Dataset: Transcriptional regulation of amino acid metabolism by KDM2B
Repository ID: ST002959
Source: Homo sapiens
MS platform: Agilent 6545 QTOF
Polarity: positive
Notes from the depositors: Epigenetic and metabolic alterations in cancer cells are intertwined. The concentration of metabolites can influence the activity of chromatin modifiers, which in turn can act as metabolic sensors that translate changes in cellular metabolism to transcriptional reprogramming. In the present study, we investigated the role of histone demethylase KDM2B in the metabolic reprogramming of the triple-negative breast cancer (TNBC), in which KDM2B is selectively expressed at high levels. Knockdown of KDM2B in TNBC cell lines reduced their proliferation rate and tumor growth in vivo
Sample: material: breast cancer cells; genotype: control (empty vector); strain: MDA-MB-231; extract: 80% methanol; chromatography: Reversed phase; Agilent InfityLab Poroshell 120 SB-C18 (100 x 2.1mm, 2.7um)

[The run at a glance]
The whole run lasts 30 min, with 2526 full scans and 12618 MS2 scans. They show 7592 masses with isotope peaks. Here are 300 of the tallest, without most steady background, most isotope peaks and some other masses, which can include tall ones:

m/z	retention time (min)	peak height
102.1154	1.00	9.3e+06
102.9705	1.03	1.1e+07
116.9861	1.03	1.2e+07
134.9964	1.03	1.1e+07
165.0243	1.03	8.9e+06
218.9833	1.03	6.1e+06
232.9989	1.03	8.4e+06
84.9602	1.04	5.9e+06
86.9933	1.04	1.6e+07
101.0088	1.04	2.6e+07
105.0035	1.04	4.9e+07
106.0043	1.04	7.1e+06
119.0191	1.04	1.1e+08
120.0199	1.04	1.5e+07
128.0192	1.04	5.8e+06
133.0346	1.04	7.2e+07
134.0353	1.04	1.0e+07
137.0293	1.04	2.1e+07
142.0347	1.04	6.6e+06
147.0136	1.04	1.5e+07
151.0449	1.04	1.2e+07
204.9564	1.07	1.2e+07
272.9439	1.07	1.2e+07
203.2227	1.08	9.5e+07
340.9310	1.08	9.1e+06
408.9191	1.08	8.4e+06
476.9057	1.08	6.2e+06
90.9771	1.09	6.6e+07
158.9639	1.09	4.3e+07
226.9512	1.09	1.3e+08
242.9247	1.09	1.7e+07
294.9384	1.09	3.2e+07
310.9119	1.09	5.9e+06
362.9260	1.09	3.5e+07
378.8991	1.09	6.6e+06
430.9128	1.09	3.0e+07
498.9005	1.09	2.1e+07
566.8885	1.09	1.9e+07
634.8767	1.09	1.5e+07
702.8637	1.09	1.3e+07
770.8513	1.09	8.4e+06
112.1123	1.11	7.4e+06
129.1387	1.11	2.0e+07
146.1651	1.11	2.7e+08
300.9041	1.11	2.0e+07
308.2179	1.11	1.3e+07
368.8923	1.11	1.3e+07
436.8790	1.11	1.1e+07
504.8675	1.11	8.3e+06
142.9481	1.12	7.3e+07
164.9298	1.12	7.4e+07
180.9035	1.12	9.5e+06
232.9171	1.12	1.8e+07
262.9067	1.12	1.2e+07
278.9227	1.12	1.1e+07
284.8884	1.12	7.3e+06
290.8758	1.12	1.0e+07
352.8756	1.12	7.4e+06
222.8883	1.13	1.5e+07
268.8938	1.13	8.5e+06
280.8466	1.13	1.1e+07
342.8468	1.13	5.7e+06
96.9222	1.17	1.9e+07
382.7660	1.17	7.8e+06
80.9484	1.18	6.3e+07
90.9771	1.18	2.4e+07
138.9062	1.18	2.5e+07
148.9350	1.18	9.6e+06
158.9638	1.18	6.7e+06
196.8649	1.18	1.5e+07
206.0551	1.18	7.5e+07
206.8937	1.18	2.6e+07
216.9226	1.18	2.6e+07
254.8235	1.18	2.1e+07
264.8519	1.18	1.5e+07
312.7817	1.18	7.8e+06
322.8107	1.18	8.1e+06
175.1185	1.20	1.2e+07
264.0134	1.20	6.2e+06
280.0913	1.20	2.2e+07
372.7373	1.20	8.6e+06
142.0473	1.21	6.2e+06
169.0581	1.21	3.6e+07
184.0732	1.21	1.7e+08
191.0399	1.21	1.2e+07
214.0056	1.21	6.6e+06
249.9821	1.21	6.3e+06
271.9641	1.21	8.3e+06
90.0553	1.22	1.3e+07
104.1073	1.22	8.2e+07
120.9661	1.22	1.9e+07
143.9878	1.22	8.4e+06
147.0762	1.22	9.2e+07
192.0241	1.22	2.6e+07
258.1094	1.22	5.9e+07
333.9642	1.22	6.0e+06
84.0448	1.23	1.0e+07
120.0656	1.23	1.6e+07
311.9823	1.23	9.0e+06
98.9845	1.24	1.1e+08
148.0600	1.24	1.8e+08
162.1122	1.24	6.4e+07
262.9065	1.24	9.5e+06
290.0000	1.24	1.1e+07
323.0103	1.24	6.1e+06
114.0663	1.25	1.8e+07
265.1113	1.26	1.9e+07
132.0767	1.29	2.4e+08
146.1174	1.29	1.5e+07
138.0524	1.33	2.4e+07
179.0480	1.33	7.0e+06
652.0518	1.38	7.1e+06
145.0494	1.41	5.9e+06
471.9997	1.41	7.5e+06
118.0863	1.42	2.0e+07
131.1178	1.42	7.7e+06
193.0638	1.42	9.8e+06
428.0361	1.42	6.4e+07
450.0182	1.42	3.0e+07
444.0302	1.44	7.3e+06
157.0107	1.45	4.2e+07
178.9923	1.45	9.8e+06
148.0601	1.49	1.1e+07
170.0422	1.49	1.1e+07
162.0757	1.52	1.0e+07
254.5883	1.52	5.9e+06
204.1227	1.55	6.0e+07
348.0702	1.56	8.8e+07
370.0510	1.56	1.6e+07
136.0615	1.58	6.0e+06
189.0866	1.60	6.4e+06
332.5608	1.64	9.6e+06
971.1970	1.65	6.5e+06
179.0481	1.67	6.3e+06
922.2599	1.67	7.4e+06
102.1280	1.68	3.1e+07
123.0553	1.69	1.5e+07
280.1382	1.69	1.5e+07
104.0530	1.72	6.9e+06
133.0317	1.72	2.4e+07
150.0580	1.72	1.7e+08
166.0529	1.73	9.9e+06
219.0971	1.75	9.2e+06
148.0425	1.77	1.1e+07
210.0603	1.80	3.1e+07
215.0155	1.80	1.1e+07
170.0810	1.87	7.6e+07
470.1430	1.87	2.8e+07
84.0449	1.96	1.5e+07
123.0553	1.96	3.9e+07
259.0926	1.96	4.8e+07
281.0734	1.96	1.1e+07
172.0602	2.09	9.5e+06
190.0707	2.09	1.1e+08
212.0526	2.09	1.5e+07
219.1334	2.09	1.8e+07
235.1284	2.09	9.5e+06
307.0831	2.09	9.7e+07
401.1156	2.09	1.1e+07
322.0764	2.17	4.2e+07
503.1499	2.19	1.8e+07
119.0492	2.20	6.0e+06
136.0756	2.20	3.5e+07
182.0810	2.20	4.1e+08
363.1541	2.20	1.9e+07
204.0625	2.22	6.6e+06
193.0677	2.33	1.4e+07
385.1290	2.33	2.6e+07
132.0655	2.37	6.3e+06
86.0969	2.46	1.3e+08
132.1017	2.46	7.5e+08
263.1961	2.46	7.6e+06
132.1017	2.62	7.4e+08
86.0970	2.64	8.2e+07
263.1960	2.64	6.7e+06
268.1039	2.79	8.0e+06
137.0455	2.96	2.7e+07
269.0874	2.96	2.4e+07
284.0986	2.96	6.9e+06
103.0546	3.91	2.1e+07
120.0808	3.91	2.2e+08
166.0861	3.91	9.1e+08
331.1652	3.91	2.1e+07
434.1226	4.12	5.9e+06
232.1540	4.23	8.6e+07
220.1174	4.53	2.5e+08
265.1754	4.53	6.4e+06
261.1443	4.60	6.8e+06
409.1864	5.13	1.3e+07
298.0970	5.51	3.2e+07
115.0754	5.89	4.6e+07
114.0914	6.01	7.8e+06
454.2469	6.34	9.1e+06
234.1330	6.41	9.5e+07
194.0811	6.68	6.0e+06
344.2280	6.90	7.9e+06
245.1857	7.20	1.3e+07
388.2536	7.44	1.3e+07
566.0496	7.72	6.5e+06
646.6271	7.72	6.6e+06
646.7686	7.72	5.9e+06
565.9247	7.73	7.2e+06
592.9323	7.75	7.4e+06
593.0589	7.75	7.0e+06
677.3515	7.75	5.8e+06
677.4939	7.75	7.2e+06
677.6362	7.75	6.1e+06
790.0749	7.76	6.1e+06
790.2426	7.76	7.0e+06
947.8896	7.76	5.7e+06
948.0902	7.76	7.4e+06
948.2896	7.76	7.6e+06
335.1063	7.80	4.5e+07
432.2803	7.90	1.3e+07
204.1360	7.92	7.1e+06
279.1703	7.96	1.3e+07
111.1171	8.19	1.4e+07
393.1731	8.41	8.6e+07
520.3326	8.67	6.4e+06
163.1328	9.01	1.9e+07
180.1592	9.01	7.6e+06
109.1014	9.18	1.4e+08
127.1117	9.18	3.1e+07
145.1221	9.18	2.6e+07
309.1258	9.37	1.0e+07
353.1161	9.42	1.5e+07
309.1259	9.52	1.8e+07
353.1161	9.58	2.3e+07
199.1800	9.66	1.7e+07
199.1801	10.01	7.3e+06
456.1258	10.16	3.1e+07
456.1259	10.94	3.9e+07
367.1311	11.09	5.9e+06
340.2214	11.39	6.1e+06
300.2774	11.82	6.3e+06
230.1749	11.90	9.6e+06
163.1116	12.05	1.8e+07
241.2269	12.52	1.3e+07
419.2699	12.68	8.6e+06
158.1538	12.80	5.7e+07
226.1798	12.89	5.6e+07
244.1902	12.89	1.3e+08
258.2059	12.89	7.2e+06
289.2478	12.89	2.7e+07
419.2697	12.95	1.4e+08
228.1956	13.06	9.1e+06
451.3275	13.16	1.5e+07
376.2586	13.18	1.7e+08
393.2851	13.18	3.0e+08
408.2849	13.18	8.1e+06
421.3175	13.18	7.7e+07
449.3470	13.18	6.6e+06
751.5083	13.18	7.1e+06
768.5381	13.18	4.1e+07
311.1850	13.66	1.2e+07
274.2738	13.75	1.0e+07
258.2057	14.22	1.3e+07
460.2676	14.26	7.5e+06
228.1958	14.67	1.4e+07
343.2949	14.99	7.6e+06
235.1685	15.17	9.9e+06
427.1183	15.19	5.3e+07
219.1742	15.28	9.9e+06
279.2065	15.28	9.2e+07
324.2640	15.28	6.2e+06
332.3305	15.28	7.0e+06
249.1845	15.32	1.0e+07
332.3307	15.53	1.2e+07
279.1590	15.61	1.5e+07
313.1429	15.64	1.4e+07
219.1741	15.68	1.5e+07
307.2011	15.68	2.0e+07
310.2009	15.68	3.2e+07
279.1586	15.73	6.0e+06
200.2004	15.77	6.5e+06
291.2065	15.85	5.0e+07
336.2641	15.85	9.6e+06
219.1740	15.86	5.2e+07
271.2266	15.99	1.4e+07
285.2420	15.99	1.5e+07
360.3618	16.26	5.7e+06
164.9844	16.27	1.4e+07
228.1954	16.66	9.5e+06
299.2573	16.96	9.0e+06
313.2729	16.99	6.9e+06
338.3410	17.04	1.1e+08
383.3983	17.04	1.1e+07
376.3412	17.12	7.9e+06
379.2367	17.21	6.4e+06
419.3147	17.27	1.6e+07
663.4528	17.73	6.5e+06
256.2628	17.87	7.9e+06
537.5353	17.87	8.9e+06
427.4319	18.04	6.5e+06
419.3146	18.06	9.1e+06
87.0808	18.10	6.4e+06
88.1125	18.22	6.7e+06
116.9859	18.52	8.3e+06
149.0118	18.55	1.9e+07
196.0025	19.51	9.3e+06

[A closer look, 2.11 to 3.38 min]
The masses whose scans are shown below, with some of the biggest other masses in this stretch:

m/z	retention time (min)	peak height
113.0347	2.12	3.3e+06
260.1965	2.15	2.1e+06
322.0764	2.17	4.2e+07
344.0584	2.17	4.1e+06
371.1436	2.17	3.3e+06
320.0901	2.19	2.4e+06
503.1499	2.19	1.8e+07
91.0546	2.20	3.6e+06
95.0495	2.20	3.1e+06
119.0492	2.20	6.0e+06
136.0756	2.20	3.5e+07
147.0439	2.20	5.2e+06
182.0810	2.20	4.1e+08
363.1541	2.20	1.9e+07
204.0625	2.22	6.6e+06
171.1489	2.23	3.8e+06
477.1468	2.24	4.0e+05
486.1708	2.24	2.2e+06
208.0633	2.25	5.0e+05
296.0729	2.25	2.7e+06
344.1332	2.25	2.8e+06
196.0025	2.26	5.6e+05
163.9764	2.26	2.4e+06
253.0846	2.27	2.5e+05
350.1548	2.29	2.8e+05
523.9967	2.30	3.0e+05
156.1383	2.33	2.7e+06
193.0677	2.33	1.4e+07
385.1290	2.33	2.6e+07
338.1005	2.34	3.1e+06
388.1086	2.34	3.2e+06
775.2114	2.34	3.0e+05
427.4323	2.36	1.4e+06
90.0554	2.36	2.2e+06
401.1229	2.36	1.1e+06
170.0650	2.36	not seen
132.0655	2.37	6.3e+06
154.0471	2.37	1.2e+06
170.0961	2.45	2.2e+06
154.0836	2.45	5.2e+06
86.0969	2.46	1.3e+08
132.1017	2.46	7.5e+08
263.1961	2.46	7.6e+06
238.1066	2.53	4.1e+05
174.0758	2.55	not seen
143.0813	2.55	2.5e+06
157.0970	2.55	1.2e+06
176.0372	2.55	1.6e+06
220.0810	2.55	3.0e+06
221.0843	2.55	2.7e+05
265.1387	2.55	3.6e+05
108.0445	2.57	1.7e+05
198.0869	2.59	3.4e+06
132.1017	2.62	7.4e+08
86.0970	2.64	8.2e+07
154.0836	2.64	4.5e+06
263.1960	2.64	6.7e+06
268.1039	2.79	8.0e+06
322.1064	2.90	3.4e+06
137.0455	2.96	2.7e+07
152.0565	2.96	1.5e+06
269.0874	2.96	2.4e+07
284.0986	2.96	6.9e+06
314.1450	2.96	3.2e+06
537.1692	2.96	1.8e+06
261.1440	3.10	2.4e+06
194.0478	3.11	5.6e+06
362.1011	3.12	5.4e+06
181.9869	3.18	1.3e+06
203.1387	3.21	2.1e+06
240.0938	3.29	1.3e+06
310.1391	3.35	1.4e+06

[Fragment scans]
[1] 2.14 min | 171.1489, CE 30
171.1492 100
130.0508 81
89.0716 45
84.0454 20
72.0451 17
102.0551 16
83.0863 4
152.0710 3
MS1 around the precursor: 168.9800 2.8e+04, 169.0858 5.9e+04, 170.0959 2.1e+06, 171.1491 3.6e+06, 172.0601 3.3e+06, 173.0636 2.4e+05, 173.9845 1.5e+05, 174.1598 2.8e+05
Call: Composition C9H19N2O+; not identified further. This scan alone may not settle the call.

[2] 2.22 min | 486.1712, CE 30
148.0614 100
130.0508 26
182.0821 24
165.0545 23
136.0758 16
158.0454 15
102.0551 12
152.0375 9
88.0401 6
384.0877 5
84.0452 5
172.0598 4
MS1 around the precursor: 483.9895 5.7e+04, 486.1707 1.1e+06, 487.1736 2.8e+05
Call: By mass alone: 158.0454 C6H8NO4+, 148.0614 C5H10NO4+, 136.0758 C8H10NO+, 130.0508 C5H8NO3+, 102.0551 C4H8NO2+, 88.0401 C3H6NO2+. Formula: undetermined. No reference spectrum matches.

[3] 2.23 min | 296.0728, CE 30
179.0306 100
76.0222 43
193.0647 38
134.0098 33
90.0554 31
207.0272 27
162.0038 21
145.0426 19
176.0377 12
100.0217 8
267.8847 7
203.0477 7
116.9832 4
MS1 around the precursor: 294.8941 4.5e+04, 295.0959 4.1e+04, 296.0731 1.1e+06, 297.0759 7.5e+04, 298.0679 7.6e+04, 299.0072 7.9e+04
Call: [M+H]+ of C9H17N3O4S2; a weak lead is Cys-Cys-Ala, CC(NC(=O)C(CS)NC(=O)C(N)CS)C(=O)O or something close to it. Likely class: Carboxylic acids and derivatives.
Peak assignments:
- 207.0272: C6H11N2O2S2+ loss of C3H7NO2
- 193.0647: C6H13N2O3S+
- 179.0306: C5H11N2OS2+
- 176.0377: C6H10NO3S+
- 162.0038: C5H8NOS2+
- 145.0426: C5H9N2OS+
- 134.0098: C4H8NS2+
- 116.9832: C4H5S2+
- 100.0217: C4H6NS+
- 90.0554: C3H8NO2+
- 76.0222: C2H6NS+

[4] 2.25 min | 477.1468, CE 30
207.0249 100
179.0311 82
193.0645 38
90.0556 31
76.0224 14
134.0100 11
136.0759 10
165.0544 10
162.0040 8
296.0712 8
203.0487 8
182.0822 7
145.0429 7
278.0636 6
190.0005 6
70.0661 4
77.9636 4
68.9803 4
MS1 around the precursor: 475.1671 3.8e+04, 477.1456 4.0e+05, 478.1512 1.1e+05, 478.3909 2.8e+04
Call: By mass alone: 136.0759 C8H10NO+, 90.0556 C3H8NO2+. Formula: undetermined. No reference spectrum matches.

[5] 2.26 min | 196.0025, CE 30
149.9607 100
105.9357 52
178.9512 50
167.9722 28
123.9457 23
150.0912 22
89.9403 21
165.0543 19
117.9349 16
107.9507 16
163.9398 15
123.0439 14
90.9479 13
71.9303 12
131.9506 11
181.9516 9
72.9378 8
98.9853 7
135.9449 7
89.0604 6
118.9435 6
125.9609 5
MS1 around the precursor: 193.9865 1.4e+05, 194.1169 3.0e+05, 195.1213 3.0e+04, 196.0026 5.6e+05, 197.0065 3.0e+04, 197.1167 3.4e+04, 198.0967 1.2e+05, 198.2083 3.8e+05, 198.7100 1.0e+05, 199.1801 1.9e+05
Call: Reads as inorganic or metal-containing ion.

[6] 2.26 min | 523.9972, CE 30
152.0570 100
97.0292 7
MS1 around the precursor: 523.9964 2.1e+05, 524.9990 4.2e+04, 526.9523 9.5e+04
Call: [M+H]+ of C10H16N5O14P3; probably Guanosine triphosphate, Nc1nc2c(ncn2C2OC(COP(=O)(O)OP(=O)(O)OP(=O)(O)O)C(O)C2O)c(=O)[nH]1 or a near isomer. Likely class: Purine nucleotides.
Structure candidates for C10H16N5O14P3 [M+H]+, most likely first:
- Guanosine triphosphate, Nc1nc2c(ncn2C2OC(COP(=O)(O)OP(=O)(O)OP(=O)(O)O)C(O)C2O)c(=O)[nH]1: 34%
- 8-hydroxy-ATP, Nc1ncnc2c1nc(O)n2C1OC(COP(=O)(O)OP(=O)(O)OP(=O)(O)O)C(O)C1O: 7%
- Nc1ncnc2c1N1OC1N2C1OC(COP(=O)(O)OP(=O)(O)OP(=O)(O)O)C(O)C1O: 6%
- N=c1nc(O)c2ncn(C3OC(COP(=O)(O)OP(=O)(O)O)C(OP(=O)(O)O)C3O)c2[nH]1: 4%
- something else: 49%
Peak assignments:
- 152.0570: C5H6N5O+
- 97.0292: C5H5O2+

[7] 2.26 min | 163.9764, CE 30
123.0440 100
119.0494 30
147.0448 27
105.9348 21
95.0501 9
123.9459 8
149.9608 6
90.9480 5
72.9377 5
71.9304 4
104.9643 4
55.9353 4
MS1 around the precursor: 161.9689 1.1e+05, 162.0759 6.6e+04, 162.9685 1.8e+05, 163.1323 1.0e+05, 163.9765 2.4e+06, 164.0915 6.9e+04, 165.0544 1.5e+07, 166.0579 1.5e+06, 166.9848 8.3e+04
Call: Reads as inorganic or metal-containing ion.

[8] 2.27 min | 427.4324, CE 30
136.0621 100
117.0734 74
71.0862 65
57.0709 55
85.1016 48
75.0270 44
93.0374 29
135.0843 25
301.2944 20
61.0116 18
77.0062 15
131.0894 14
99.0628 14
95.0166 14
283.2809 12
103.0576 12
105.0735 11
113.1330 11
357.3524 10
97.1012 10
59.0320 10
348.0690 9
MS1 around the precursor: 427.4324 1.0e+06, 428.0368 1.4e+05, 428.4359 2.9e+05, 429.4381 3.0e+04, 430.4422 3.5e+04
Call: By mass alone: 136.0621 C5H6N5+, 113.1330 C8H17+, 97.1012 C7H13+, 85.1016 C6H13+, 71.0862 C5H11+. Formula: undetermined. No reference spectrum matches.

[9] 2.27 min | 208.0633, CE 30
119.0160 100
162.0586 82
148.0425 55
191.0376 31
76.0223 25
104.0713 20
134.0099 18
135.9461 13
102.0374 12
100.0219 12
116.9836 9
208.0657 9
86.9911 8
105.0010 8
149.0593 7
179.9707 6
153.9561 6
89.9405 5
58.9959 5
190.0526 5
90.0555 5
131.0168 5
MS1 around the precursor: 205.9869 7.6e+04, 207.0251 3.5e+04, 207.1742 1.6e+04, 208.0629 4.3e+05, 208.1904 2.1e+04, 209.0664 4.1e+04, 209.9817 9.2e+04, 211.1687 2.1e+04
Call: Likely formula C7H13NO4S ([M+H]+, ion C7H14NO4S+). Likely class: Carboxylic acids and derivatives.
Peak assignments:
- 208.0657: C7H14NO4S+ precursor
- 191.0376: C7H11O4S+ loss of NH3
- 162.0586: C6H12NO2S+ loss of CH2O2
- 148.0425: C5H10NO2S+ loss of C2H4O2
- 131.0168: C5H7O2S+ loss of C2H7NO2
- 119.0160: C4H7O2S+ loss of C3H7NO2
- 105.0010: C3H5O2S+
- 104.0713: C4H10NO2+
- 102.0374: C4H8NS+
- 100.0219: C4H6NS+
- 90.0555: C3H8NO2+
- 86.9911: C3H3OS+
- 76.0223: C2H6NS+
- 58.9959: C2H3S+

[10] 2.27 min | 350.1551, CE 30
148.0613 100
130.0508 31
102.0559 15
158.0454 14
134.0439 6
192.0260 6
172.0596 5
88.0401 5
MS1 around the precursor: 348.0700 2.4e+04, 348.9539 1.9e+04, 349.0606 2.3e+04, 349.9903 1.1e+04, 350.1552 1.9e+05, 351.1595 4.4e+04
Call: Likely formula C13H20N2O8 ([M+NH4]+, ion C13H24N3O8+).
Peak assignments:
- 192.0260: C4H6N3O6+
- 158.0454: C6H8NO4+
- 148.0613: C5H10NO4+
- 130.0508: C5H8NO3+
- 102.0559: C4H8NO2+
- 88.0401: C3H6NO2+

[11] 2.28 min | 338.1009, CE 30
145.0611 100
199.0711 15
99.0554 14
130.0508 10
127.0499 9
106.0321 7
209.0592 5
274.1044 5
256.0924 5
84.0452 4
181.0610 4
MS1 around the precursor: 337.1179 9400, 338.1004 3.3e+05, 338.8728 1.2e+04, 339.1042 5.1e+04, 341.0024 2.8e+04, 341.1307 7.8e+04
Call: Likely formula C11H19N3O7S ([M+H]+, ion C11H20N3O7S+). Likely class: Carboxylic acids and derivatives.
Peak assignments:
- 274.1044: C10H16N3O6+ loss of CH4OS
- 209.0592: C6H13N2O4S+
- 199.0711: C8H11N2O4+
- 181.0610: C8H9N2O3+
- 145.0611: C5H9N2O3+
- 130.0508: C5H8NO3+
- 127.0499: C5H7N2O2+
- 106.0321: C3H8NOS+
- 99.0554: C4H7N2O+
- 84.0452: C4H6NO+

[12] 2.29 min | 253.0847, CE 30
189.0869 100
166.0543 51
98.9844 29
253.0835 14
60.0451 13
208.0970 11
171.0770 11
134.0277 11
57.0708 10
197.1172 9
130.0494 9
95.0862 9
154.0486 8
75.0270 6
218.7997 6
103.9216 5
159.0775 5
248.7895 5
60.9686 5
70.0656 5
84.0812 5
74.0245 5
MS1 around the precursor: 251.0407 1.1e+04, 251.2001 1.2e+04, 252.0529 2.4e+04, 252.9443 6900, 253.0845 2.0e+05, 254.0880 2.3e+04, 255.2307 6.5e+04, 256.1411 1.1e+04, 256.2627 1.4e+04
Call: Likely formula C8H16N2O5S ([M+H]+, ion C8H17N2O5S+). Likely class: Carboxylic acids and derivatives.
Peak assignments:
- 253.0835: C8H17N2O5S+ precursor
- 189.0869: C7H13N2O4+ loss of CH4OS
- 171.0770: C7H11N2O3+
- 166.0543: C5H12NO3S+ loss of C3H5NO2
- 159.0775: C6H11N2O3+ loss of C2H6O2S
- 134.0277: C4H8NO2S+
- 130.0494: C5H8NO3+
- 95.0862: C7H11+
- 84.0812: C5H10N+
- 75.0270: C3H7S+
- 74.0245: C2H4NO2+
- 70.0656: C4H8N+
- 60.0451: C2H6NO+
- 57.0708: C4H9+

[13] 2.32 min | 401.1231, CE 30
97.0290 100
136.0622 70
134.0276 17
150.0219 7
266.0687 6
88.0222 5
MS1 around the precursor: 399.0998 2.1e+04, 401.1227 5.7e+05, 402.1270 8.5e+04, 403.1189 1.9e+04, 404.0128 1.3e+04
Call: Tentatively Nc1ncnc2c1ncn2C1OC(CS(=O)CCC(N)C(=O)O)C(O)C1O (C14H20N6O6S, [M+H]+). Likely class: 5'-deoxyribonucleosides.
Structure candidates for C14H20N6O6S [M+H]+, most likely first:
- Nc1ncnc2c1ncn2C1OC(CS(=O)CCC(N)C(=O)O)C(O)C1O: 64%
- something else: 36%
Peak assignments:
- 266.0687: C13H8N5O2+
- 136.0622: C5H6N5+
- 134.0276: C4H8NO2S+
- 97.0290: C5H5O2+
- 88.0222: C3H6NS+

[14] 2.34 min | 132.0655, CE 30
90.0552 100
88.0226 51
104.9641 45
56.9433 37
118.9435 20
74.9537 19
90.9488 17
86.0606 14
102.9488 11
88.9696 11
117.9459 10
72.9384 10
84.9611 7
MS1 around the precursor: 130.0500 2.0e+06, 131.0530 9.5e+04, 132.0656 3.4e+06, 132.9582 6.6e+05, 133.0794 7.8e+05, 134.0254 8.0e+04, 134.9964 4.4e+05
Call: Likely formula C5H9NO3 ([M+H]+, ion C5H10NO3+). Some main peaks are unassigned, so the spectrum may be mixed.

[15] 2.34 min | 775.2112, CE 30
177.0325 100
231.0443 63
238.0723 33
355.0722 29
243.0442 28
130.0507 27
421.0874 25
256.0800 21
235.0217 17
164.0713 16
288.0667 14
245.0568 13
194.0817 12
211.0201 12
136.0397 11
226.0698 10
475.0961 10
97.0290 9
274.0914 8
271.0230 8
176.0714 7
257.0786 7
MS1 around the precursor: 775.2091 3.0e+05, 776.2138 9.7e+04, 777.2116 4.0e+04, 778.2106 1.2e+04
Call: By mass alone: 130.0507 C5H8NO3+, 97.0290 C5H5O2+. Formula: undetermined. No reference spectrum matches.

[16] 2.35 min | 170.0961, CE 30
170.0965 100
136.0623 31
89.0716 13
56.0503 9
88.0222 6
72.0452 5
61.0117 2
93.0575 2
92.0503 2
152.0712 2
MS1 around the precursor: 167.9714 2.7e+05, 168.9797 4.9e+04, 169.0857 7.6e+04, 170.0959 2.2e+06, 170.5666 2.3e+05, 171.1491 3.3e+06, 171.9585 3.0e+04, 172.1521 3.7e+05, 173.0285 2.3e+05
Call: Composition C12H12N+; not identified further. This scan alone may not settle the call.

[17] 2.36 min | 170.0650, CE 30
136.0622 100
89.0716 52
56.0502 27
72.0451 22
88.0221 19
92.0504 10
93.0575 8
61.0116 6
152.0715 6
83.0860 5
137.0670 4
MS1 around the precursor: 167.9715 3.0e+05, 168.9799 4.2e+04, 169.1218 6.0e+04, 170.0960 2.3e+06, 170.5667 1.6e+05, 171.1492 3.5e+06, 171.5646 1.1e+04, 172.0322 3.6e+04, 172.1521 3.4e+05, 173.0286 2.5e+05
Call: By mass alone: 83.0860 C6H11+, 72.0451 C3H6NO+. Formula: undetermined. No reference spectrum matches.

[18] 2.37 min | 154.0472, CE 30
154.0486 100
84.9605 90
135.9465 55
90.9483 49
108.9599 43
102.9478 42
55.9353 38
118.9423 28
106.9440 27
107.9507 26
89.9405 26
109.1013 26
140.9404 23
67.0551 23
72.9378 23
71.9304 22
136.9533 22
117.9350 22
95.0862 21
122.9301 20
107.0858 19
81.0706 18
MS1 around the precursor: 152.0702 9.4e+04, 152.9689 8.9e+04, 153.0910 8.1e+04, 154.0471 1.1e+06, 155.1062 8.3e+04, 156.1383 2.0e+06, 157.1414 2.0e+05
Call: Elutes with scan 14, and the two masses fit one molecule, C5H9NO3, as [M+H]+ there and [M+Na]+ here. The ion is then C5H9NNaO3+.

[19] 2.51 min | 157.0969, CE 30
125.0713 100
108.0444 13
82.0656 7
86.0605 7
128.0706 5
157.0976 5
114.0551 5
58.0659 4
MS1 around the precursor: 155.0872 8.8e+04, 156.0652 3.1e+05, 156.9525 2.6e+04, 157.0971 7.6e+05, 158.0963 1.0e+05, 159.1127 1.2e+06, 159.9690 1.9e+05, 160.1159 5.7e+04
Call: Likely formula C7H12N2O2 ([M+H]+, ion C7H13N2O2+).
Peak assignments:
- 157.0976: C7H13N2O2+ precursor
- 128.0706: C6H10NO2+ loss of CH3N
- 125.0713: C6H9N2O+ loss of CH4O
- 114.0551: C5H8NO2+ loss of C2H5N
- 108.0444: C6H6NO+
- 86.0605: C4H8NO+ loss of C3H5NO
- 82.0656: C5H8N+ loss of C2H5NO2
- 58.0659: C3H8N+ loss of C4H5NO2

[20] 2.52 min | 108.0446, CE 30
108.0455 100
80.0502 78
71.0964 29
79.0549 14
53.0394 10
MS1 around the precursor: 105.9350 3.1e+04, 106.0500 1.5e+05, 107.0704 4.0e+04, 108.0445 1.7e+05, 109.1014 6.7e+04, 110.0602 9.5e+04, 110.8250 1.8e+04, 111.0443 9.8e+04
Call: Tentative composition C6H6NO+.
Peak assignments:
- 108.0455: C6H6NO+ precursor
- 80.0502: C5H6N+ loss of CO
- 53.0394: C4H5+ loss of C2HNO

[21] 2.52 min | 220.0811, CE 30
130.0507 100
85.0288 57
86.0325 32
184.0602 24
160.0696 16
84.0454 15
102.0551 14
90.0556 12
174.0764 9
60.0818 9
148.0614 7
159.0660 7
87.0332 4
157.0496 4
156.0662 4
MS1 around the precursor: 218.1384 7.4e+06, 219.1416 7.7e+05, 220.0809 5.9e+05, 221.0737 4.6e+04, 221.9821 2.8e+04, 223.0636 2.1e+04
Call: Likely formula C8H13NO6 ([M+H]+, ion C8H14NO6+). Likely class: Carboxylic acids and derivatives.
Structure candidates for C8H13NO6 [M+H]+, most likely first:
- N-lactoylglutamic acid, CC(O)C(=O)NC(CCC(=O)O)C(=O)O: 35%
- something else: 65%
Peak assignments:
- 184.0602: C8H10NO4+ loss of 2 H2O
- 174.0764: C7H12NO4+ loss of CH2O2
- 159.0660: C7H11O4+ loss of CH3NO2
- 157.0496: C7H9O4+ loss of CH5NO2
- 156.0662: C7H10NO3+ loss of CH2O2 + H2O
- 148.0614: C5H10NO4+ loss of C3H4O2
- 130.0507: C5H8NO3+ loss of C3H6O3
- 102.0551: C4H8NO2+
- 90.0556: C3H8NO2+
- 85.0288: C4H5O2+
- 84.0454: C4H6NO+
- 60.0818: C3H10N+

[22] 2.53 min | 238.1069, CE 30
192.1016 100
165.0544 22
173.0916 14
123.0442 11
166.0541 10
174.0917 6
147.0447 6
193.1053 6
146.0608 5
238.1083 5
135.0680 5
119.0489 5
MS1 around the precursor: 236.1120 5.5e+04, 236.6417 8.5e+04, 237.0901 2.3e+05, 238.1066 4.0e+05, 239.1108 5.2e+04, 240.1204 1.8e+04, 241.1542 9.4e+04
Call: Likely 3-(4-hydroxyphenyl)-2-(2-oxopropylamino)propanoic acid, CC(=O)CNC(Cc1ccc(O)cc1)C(=O)O (C12H15NO4, [M+H]+). Likely class: Carboxylic acids and derivatives.
Structure candidates for C12H15NO4 [M+H]+, most likely first:
- 3-(4-hydroxyphenyl)-2-(2-oxopropylamino)propanoic acid, CC(=O)CNC(Cc1ccc(O)cc1)C(=O)O: 74%
- something else: 26%
Peak assignments:
- 238.1083: C12H16NO4+ precursor
- 192.1016: C11H14NO2+ loss of CH2O2
- 174.0917: C11H12NO+ loss of CH2O2 + H2O
- 165.0544: C9H9O3+ from *C(Cc1ccc(O)cc1)C(=O)O
- 147.0447: C9H7O2+ loss of C3H9NO2
- 146.0608: C9H8NO+ loss of C3H8O3
- 123.0442: C7H7O2+
- 119.0489: C8H7O+

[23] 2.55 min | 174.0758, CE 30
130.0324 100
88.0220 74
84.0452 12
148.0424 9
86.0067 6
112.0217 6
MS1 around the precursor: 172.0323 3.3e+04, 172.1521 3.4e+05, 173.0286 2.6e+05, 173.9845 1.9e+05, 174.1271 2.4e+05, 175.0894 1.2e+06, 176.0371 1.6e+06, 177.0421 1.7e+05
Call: Tentative composition C7H12NO4+. Some main peaks are unassigned, so the spectrum may be mixed.

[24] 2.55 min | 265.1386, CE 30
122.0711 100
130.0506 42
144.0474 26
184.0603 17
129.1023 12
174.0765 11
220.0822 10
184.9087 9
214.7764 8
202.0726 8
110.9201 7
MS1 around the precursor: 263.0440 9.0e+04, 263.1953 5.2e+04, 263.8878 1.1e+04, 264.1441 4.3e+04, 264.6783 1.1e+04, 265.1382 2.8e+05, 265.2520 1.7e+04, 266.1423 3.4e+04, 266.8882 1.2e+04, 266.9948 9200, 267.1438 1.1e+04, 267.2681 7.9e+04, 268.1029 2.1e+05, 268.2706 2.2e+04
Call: Tentative composition C10H21N2O6+. This ion alone may not settle the call. Some main peaks are unassigned, so the spectrum may be mixed.

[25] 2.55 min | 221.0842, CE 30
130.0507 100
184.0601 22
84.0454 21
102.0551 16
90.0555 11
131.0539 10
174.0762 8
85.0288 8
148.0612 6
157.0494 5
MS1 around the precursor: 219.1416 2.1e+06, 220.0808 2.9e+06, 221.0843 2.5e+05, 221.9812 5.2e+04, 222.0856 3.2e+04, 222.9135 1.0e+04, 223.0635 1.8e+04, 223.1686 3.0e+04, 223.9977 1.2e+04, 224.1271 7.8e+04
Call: Likely formula C8H13NO6 ([M+H]+, ion C8H14NO6+). Likely class: Carboxylic acids and derivatives. The selected precursor is its M+1 isotope peak.

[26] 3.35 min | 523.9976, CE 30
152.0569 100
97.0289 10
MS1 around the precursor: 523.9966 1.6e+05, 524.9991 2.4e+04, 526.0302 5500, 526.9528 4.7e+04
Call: [M+H]+ of C10H16N5O14P3; probably Guanosine triphosphate, Nc1nc2c(ncn2C2OC(COP(=O)(O)OP(=O)(O)OP(=O)(O)O)C(O)C2O)c(=O)[nH]1 or a near isomer. Likely class: Purine nucleotides.
Structure candidates for C10H16N5O14P3 [M+H]+, most likely first:
- Guanosine triphosphate, Nc1nc2c(ncn2C2OC(COP(=O)(O)OP(=O)(O)OP(=O)(O)O)C(O)C2O)c(=O)[nH]1: 34%
- 8-hydroxy-ATP, Nc1ncnc2c1nc(O)n2C1OC(COP(=O)(O)OP(=O)(O)OP(=O)(O)O)C(O)C1O: 7%
- Nc1ncnc2c1N1OC1N2C1OC(COP(=O)(O)OP(=O)(O)OP(=O)(O)O)C(O)C1O: 6%
- N=c1nc(O)c2ncn(C3OC(COP(=O)(O)OP(=O)(O)O)C(OP(=O)(O)O)C3O)c2[nH]1: 4%
- something else: 49%
Peak assignments:
- 152.0569: C5H6N5O+
- 97.0289: C5H5O2+

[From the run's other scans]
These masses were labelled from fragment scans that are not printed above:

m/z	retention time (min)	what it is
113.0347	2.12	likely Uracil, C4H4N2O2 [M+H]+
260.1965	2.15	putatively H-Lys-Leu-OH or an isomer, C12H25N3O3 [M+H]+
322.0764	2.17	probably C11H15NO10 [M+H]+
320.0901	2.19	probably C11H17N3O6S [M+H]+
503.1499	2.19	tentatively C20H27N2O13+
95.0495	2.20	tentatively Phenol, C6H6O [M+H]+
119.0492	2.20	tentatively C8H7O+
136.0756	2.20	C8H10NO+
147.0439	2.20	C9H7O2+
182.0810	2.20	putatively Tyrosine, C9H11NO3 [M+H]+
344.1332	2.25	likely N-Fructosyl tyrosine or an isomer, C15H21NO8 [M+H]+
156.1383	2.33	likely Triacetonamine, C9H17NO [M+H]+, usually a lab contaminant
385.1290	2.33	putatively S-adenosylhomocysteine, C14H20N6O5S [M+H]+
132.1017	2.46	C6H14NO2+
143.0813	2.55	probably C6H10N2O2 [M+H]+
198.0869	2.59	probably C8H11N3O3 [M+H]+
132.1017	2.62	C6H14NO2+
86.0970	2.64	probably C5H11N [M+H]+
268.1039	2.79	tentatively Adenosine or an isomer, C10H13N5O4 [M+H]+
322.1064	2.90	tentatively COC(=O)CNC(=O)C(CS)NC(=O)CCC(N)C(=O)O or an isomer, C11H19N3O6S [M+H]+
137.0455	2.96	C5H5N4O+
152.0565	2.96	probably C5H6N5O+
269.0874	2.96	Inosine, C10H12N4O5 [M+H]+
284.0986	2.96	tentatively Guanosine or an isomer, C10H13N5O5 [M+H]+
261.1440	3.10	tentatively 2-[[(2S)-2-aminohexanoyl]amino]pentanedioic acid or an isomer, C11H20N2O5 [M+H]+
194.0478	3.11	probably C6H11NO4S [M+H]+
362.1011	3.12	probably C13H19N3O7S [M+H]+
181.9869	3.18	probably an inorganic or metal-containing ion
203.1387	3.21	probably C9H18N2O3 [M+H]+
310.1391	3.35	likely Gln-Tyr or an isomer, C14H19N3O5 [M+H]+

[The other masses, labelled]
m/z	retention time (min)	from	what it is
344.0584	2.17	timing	probably [M+Na]+ of the molecule that gives 322.0764 (C11H15NO10)
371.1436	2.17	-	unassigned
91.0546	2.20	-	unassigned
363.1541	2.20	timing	probably [2M+H]+ of the molecule that gives 182.0810 (putatively Tyrosine)
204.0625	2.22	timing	probably [M+Na]+ of the molecule that gives 182.0810 (putatively Tyrosine)
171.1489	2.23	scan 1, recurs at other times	probably C9H19N2O+ (perhaps background, or a peak's tail)
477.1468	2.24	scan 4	unassigned
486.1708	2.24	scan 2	unassigned
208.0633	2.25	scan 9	probably C7H13NO4S [M+H]+
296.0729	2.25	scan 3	tentatively Cys-Cys-Ala or an isomer, C9H17N3O4S2 [M+H]+
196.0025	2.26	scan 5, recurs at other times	probably an inorganic or metal-containing ion (perhaps background, or a peak's tail)
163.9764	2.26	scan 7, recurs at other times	probably an inorganic or metal-containing ion (perhaps background, or a peak's tail)
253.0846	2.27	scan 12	probably C8H16N2O5S [M+H]+
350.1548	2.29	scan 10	probably C13H20N2O8 [M+NH4]+
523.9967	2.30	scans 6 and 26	likely Guanosine triphosphate or an isomer, C10H16N5O14P3 [M+H]+
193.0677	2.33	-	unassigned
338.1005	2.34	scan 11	probably C11H19N3O7S [M+H]+
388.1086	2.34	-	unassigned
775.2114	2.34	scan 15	unassigned
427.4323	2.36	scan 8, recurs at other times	unassigned (perhaps background, or a peak's tail)
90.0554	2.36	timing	probably an in-source fragment of the molecule that gives 132.0655 (C5H9NO3)
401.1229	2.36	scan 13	tentatively Nc1ncnc2c1ncn2C1OC(CS(=O)CCC(N)C(=O)O)C(O)C1O, C14H20N6O6S [M+H]+
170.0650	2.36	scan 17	unassigned
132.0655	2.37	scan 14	probably C5H9NO3 [M+H]+ (the spectrum may be mixed)
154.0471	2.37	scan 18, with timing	probably [M+Na]+ of the molecule that gives 132.0655 (C5H9NO3)
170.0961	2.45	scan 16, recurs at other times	probably C12H12N+ (perhaps background, or a peak's tail)
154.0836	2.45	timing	probably [M+Na]+ of the molecule that gives 132.1017 (C6H13NO2)
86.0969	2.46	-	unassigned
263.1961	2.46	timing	probably [2M+H]+ of the molecule that gives 132.1017 (C6H13NO2)
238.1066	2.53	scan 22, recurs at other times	likely 3-(4-hydroxyphenyl)-2-(2-oxopropylamino)propanoic acid, C12H15NO4 [M+H]+ (perhaps background, or a peak's tail)
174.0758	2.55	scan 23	tentatively C7H12NO4+ (the spectrum may be mixed) (not in the survey scan, so doubtful)
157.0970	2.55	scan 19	probably C7H12N2O2 [M+H]+
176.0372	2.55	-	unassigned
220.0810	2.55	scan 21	probably C8H13NO6 [M+H]+
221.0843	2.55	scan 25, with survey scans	probably an isotope peak of 220.0810
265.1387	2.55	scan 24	tentatively C10H21N2O6+ (the spectrum may be mixed)
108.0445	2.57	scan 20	tentatively C6H6NO+
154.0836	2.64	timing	probably [M+Na]+ of the molecule that gives 132.1017 (C6H13NO2)
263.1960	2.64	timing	probably [2M+H]+ of the molecule that gives 132.1017 (C6H13NO2)
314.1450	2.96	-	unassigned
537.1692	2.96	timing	probably [2M+H]+ of the molecule that gives 269.0874 (Inosine)
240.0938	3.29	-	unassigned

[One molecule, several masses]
- At 2.17 min, 2 masses probably come from one molecule, C11H15NO10: 322.0764 [M+H]+ and 344.0584 [M+Na]+.
- At 2.20 min, 3 masses probably come from one molecule, putatively Tyrosine (C9H11NO3): 182.0810 [M+H]+, 204.0625 [M+Na]+ and 363.1541 [2M+H]+.
- At 2.37 min, 3 masses probably come from one molecule, C5H9NO3: 132.0655 [M+H]+, 154.0471 [M+Na]+ and 90.0554 fragment.
- At 2.46 min, 3 masses probably come from one molecule, C6H13NO2: 132.1017 [M+H]+, 154.0836 [M+Na]+ and 263.1961 [2M+H]+.
- At 2.62 min, 3 masses probably come from one molecule, C6H13NO2: 132.1017 [M+H]+, 154.0836 [M+Na]+ and 263.1960 [2M+H]+.
- At 2.96 min, 2 masses probably come from one molecule, Inosine (C10H12N4O5): 269.0874 [M+H]+ and 537.1692 [2M+H]+.